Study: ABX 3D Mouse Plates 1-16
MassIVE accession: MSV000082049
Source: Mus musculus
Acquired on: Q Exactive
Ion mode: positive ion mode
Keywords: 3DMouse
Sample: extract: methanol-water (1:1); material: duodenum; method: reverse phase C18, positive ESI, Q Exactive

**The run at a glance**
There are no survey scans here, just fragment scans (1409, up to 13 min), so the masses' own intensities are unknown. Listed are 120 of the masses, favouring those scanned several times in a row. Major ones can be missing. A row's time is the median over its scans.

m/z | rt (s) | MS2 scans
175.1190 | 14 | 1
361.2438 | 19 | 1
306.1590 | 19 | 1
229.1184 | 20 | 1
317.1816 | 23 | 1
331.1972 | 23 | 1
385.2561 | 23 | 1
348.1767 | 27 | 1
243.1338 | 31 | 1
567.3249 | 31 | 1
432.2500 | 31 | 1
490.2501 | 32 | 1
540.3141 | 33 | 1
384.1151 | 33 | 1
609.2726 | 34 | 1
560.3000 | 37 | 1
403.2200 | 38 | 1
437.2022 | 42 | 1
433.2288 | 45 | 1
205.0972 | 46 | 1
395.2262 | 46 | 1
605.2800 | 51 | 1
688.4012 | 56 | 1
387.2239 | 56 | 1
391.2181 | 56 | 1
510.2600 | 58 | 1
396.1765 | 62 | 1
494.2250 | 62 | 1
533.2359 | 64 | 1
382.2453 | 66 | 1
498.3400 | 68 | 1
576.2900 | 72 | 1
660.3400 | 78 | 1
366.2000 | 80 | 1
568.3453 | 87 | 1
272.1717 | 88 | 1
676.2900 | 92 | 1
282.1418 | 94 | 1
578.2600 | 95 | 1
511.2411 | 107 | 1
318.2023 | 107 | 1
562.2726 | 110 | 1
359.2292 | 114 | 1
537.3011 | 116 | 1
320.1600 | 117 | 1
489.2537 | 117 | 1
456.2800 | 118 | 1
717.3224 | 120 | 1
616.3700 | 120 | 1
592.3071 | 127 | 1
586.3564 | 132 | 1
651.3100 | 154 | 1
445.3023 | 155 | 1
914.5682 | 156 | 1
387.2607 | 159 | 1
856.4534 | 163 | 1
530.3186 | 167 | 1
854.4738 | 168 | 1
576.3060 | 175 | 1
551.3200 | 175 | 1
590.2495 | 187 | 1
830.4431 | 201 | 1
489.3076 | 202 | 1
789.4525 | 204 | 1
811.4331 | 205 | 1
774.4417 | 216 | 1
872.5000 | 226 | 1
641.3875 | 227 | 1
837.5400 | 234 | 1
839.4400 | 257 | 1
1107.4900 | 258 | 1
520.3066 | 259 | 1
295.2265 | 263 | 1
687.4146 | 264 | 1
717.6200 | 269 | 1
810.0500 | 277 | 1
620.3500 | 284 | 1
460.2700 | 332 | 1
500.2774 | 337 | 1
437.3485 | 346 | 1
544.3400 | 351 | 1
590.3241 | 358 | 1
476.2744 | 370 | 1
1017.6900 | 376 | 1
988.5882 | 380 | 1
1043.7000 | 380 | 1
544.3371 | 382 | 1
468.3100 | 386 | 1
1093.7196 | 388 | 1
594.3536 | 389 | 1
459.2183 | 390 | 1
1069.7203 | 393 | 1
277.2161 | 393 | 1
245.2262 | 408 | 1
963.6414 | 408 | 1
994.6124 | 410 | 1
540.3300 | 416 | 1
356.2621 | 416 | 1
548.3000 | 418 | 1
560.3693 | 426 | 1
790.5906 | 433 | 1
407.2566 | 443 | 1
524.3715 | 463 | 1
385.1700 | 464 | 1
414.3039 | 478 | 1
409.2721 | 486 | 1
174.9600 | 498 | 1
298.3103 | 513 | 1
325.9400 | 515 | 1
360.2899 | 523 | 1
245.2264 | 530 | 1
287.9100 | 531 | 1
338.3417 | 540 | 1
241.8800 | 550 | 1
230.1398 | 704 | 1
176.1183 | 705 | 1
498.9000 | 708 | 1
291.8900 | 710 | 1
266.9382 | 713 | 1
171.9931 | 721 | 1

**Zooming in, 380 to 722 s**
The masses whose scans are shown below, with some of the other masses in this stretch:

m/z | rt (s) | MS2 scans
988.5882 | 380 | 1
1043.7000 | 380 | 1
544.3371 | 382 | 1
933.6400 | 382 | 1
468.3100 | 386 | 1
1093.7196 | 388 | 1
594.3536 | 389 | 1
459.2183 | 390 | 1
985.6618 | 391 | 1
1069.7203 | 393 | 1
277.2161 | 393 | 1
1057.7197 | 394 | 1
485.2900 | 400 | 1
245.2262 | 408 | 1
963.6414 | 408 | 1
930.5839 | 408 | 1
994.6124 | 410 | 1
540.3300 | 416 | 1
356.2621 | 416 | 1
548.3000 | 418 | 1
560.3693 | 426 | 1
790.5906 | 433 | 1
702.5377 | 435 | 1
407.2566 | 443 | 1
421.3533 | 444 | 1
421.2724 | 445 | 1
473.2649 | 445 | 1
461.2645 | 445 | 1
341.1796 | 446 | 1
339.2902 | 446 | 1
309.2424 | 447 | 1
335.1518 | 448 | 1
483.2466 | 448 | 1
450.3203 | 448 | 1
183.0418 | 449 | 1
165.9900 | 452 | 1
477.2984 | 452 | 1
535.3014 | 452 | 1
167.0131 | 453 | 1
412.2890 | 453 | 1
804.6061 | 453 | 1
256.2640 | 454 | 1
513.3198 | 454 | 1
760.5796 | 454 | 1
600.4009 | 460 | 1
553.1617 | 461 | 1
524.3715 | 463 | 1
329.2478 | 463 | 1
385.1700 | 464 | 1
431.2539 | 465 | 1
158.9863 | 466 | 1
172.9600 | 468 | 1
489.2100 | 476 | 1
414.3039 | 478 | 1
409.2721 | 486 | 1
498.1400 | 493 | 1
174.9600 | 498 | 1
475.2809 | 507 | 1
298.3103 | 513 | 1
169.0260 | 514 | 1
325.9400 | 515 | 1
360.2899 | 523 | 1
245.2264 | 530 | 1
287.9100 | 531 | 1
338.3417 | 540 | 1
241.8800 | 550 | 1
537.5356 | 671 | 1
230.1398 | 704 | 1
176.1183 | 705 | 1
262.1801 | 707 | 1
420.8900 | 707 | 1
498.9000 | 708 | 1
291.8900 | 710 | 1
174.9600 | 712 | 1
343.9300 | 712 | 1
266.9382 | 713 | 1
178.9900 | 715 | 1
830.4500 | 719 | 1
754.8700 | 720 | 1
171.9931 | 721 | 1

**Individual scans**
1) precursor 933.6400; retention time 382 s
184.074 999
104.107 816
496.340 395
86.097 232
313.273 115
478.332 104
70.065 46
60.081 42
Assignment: Small ions: 104.107 C5H14NO+, 86.097 C5H12N+. Commonly read as 104.107 (choline), though other structures fit. No confident formula. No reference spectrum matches.

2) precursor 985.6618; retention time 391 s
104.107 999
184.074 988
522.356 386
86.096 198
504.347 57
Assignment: Small ions: 104.107 C5H14NO+, 86.096 C5H12N+. Commonly read as 104.107 (choline), though other structures fit. No confident formula. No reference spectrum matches.

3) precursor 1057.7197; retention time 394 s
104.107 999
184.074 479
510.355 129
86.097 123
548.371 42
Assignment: Small ions: 104.107 C5H14NO+, 86.097 C5H12N+. Commonly read as 104.107 (choline), though other structures fit. No confident formula. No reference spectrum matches.

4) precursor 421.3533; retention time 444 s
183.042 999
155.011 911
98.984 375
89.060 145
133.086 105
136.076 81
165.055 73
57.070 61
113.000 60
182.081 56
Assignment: Tentative composition C23H49O6+. A better scan would help confirm this. Some main peaks are unassigned, so the spectrum may be mixed.

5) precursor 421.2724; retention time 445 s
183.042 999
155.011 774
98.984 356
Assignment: Tentative composition C21H42O6P+.
Peak assignments: 183.042 C5H12O5P+; 155.011 C3H8O5P+; 98.984 H4O4P+

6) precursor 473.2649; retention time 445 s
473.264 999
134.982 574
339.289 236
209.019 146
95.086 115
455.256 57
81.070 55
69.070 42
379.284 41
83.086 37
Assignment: Tentatively CCCCCCCCC=CCCCCCCCC(=O)OCC(O)COP(=O)(O)OC or a related isomer (C22H43O7P, [M+Na]+).
Peak assignments: 473.264 precursor; 209.019 C4H11NaO6P+; 134.982 CH5NaO4P+; 95.086 C7H11+; 83.086 C6H11+; 81.070 C6H9+; 69.070 C5H9+

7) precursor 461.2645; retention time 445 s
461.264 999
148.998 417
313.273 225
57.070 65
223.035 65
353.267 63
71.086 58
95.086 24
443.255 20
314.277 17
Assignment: Tentatively CCCCCCCCCCCCCCCC(=O)OCC(O)COP(=O)(O)OCC or a related isomer (C21H43O7P, [M+Na]+).
Peak assignments: 461.264 precursor; 443.255 C21H41NaO6P+; 353.267 C19H38NaO4+; 313.273 C19H37O3+; 223.035 C5H13NaO6P+; 148.998 C2H7NaO4P+; 95.086 C7H11+; 71.086 C5H11+; 57.070 C4H9+

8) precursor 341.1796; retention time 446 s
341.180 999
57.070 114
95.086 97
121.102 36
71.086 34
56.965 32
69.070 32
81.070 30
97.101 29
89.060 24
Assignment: Small ions: 121.102 C9H13+, 97.101 C7H13+, 95.086 C7H11+, 89.060 C4H9O2+, 81.070 C6H9+, 71.086 C5H11+, 69.070 C5H9+, 57.070 C4H9+. Commonly read as 89.060 (polyethylene glycol unit), though other structures fit. Formula candidates: C14H29O9+ 0.21. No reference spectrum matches.

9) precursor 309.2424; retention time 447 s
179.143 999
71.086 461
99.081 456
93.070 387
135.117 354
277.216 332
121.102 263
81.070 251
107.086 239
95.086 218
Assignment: Tentatively the lipid FA 18:3;O methyl ester (C19H32O3, [M+H]+).
Peak assignments: 277.216 C18H29O2+; 179.143 C12H19O+; 135.117 C10H15+; 121.102 C9H13+; 107.086 C8H11+; 99.081 C6H11O+; 95.086 C7H11+; 93.070 C7H9+; 81.070 C6H9+; 71.086 C5H11+

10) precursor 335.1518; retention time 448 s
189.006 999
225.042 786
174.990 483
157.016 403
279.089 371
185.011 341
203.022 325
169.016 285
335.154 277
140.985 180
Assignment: Reads as nickel adduct ion (NiC16H27N3O+).

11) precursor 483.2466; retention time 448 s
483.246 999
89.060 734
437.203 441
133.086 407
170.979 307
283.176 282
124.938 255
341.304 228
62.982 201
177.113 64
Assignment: Elutes with scan 7, and the two masses fit one molecule, C21H43O7P, as [M+Na]+ there and [M+2Na-H]+ here. From this scan alone: Small ions: 133.086 C6H13O3+, 89.060 C4H9O2+. Commonly read as 133.086 (polyethylene glycol unit), 89.060 (polyethylene glycol unit), though other structures fit. No confident formula. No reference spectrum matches.

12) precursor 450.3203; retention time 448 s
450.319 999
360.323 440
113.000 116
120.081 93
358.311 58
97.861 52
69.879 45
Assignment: Tentative composition C24H45NNaO5+. A better scan would help confirm this.
Peak assignments: 450.319 precursor; 360.323 C22H43NNaO+; 358.311 C24H40NO+; 120.081 C8H10N+

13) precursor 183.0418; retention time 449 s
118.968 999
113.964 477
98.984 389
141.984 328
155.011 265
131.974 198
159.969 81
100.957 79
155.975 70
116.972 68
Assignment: C5H12O5P+; most likely C5H11O5P as [M+H]+. No structure assigned. Some main peaks are unassigned, so the spectrum may be mixed.

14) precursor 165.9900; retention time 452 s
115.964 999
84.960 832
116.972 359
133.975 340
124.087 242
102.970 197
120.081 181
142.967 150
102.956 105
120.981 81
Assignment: Reads as inorganic or metal-containing ion. A better scan would help confirm this.

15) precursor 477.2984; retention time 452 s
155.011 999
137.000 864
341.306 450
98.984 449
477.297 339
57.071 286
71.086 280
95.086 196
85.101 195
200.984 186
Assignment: Tentative composition C24H46O7P+. Another ion of the same compound would help confirm this.
Peak assignments: 477.297 precursor; 341.306 C21H41O3+; 155.011 C3H8O5P+; 137.000 C3H6O4P+; 98.984 H4O4P+; 95.086 C7H11+; 85.101 C6H13+; 71.086 C5H11+; 57.071 C4H9+

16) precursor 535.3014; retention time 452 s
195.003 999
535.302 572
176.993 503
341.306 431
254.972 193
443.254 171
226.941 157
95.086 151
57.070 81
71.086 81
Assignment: Likely the lipid LPG 18:0 (C24H49O9P, [M+Na]+).
Peak assignments: 535.302 precursor; 443.254 C21H41NaO6P+; 341.306 C21H41O3+; 195.003 C3H9NaO6P+; 176.993 C3H7NaO5P+; 95.086 C7H11+; 71.086 C5H11+; 57.070 C4H9+

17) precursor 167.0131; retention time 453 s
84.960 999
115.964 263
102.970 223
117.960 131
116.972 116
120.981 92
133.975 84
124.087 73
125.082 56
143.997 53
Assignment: Reads as inorganic or metal-containing ion.

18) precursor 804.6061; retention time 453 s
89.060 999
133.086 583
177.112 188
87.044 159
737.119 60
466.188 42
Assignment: Small ions: 133.086 C6H13O3+, 89.060 C4H9O2+, 87.044 C4H7O2+. Commonly read as 133.086 (polyethylene glycol unit), 89.060 (polyethylene glycol unit), though other structures fit. No confident formula. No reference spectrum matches.

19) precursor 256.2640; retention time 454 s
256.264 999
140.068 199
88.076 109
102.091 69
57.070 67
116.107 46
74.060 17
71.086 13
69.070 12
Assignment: [M+H]+ of C16H33NO: Palmitamide, CCCCCCCCCCCCCCCC(N)=O, or an isomer much like it. Likely class: Fatty Acyls.
Peak assignments: 256.264 precursor; 116.107 C6H14NO+; 102.091 C5H12NO+; 88.076 C4H10NO+; 74.060 C3H8NO+; 71.086 C5H11+; 69.070 C5H9+; 57.070 C4H9+

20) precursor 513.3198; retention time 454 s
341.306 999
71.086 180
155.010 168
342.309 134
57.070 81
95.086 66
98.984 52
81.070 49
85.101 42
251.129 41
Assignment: Elutes with scan 16, and together they fit one molecule, C24H49O9P, as [M+Na]+ there and [M+H]+ here. Likely the lipid LPG 18:0 (C24H49O9P, [M+H]+).
Peak assignments: 341.306 C21H41O3+; 251.129 C14H19O4+; 155.010 C3H8O5P+; 98.984 H4O4P+; 95.086 C7H11+; 85.101 C6H13+; 81.070 C6H9+; 71.086 C5H11+; 57.070 C4H9+

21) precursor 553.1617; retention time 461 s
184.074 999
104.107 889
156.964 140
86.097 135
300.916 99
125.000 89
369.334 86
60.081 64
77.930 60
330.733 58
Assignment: Small ions: 104.107 C5H14NO+, 86.097 C5H12N+, 60.081 C3H10N+. Commonly read as 104.107 (choline), though other structures fit. No confident formula. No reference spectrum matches.

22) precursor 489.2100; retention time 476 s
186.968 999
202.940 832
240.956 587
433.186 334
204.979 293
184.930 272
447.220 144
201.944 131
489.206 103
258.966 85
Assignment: No confident formula. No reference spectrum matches.

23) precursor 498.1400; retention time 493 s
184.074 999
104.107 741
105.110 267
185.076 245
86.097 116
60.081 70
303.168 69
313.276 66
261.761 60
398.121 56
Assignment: Small ions: 104.107 C5H14NO+, 86.097 C5H12N+, 60.081 C3H10N+. Commonly read as 104.107 (choline), though other structures fit. No confident formula. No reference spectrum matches.

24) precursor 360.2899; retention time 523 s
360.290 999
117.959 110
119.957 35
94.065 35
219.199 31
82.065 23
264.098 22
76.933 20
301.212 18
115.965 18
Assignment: Small ions: 94.065 C6H8N+, 82.065 C5H8N+. No confident formula. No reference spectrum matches.

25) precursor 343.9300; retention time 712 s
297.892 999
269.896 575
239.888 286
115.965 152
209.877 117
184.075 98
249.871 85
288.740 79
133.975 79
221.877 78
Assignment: Reads as inorganic or metal-containing ion.

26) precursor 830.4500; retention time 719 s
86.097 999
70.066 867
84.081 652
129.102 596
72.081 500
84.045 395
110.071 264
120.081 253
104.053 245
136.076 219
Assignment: Small ions: 136.076 C8H10NO+, 120.081 C8H10N+, 110.071 C5H8N3+, 86.097 C5H12N+, 84.081 C5H10N+, 84.045 C4H6NO+, 72.081 C4H10N+, 70.066 C4H8N+. Commonly read as 136.076 (tyrosine immonium), 120.081 (phenylalanine immonium), 110.071 (histidine immonium), though other structures fit. No confident formula. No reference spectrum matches.

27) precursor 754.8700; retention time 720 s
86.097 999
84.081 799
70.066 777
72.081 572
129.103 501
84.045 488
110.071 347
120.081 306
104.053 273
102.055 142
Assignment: Small ions: 120.081 C8H10N+, 110.071 C5H8N3+, 102.055 C4H8NO2+, 86.097 C5H12N+, 84.081 C5H10N+, 84.045 C4H6NO+, 72.081 C4H10N+, 70.066 C4H8N+. Commonly read as 120.081 (phenylalanine immonium), 110.071 (histidine immonium), 86.097 (leucine or isoleucine immonium), though other structures fit. No confident formula. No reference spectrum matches.

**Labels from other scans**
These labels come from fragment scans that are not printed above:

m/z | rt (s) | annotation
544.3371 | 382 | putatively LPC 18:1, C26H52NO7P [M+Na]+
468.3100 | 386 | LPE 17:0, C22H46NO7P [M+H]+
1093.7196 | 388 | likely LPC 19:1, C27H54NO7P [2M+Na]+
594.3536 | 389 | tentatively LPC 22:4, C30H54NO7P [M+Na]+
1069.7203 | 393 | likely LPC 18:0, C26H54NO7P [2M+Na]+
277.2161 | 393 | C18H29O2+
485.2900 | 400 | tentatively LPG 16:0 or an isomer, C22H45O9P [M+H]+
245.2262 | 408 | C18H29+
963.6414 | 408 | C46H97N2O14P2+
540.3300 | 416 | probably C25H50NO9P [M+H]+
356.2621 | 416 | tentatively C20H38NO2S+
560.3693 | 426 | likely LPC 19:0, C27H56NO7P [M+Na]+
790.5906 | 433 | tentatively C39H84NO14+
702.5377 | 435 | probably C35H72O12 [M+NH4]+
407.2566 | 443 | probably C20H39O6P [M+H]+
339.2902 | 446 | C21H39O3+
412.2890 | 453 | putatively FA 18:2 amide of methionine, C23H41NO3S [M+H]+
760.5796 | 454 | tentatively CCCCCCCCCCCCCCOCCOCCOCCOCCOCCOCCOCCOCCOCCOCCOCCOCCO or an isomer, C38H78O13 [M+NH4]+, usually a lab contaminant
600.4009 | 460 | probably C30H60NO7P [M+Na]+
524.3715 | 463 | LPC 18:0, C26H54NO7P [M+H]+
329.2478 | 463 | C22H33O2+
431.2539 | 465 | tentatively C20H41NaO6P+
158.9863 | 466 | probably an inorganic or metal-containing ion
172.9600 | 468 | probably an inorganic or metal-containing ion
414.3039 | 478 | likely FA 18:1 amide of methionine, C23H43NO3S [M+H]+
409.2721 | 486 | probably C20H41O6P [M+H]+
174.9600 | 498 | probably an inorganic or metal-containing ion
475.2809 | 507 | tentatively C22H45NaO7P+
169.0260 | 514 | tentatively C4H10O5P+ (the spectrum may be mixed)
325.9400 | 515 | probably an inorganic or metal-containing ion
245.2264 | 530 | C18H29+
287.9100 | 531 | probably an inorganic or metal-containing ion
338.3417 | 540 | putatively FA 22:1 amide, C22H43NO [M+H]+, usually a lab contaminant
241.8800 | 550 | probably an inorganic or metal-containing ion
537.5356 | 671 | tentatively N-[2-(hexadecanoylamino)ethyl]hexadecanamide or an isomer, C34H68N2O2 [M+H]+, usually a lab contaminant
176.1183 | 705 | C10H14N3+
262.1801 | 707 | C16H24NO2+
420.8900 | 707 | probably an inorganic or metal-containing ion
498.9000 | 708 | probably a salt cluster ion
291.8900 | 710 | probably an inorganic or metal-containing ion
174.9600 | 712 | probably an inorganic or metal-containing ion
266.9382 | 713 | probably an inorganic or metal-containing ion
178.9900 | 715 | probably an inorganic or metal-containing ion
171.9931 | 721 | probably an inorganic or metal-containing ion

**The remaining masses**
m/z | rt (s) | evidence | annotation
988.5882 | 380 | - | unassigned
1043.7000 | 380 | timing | probably [2M+H]+ of the molecule that gives 544.3371 (putatively LPC 18:1)
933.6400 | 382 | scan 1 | unassigned
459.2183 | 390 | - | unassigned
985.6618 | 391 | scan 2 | unassigned
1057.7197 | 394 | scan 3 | unassigned
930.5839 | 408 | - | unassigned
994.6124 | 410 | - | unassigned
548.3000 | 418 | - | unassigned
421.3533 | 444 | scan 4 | tentatively C23H49O6+ (the spectrum may be mixed)
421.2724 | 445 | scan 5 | tentatively C21H42O6P+
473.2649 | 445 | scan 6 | tentatively CCCCCCCCC=CCCCCCCCC(=O)OCC(O)COP(=O)(O)OC or an isomer, C22H43O7P [M+Na]+
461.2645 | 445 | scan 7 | tentatively CCCCCCCCCCCCCCCC(=O)OCC(O)COP(=O)(O)OCC or an isomer, C21H43O7P [M+Na]+
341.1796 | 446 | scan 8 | unassigned
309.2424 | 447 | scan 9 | tentatively FA 18:3;O methyl ester, C19H32O3 [M+H]+
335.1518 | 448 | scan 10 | probably a nickel adduct ion
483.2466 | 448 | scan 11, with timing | probably [M+2Na-H]+ of the molecule that gives 461.2645 (tentatively CCCCCCCCCCCCCCCC(=O)OCC(O)COP(=O)(O)OCC or an isomer)
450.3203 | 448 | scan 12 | tentatively C24H45NNaO5+
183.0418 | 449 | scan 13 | probably C5H11O5P [M+H]+ (the spectrum may be mixed)
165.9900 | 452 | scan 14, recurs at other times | probably an inorganic or metal-containing ion (perhaps background, or a peak's tail)
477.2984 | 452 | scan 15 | tentatively C24H46O7P+
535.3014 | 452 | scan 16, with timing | probably [M+Na]+ of the molecule that gives 513.3198 (likely LPG 18:0)
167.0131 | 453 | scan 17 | probably an inorganic or metal-containing ion
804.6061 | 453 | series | likely an ethoxylated polymer, in a series 44.026 Da apart in neutral mass
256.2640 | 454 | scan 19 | Palmitamide or an isomer, C16H33NO [M+H]+, usually a lab contaminant
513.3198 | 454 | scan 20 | likely LPG 18:0, C24H49O9P [M+H]+
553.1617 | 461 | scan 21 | unassigned
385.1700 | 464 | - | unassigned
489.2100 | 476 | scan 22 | unassigned
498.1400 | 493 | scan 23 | unassigned
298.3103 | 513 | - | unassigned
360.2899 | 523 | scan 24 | unassigned
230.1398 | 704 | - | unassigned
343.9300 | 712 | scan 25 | probably an inorganic or metal-containing ion
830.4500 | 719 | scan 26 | unassigned
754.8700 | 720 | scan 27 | unassigned

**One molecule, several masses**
- At 382 s, 2 masses probably come from one molecule, putatively LPC 18:1 (C26H52NO7P): 544.3371 [M+Na]+ and 1043.7000 [2M+H]+.
- At 445 s, 2 masses probably come from one molecule, tentatively CCCCCCCCCCCCCCCC(=O)OCC(O)COP(=O)(O)OCC or an isomer (C21H43O7P): 461.2645 [M+Na]+ and 483.2466 [M+2Na-H]+.
- At 454 s, 2 masses probably come from one molecule, likely LPG 18:0 (C24H49O9P): 513.3198 [M+H]+ and 535.3014 [M+Na]+.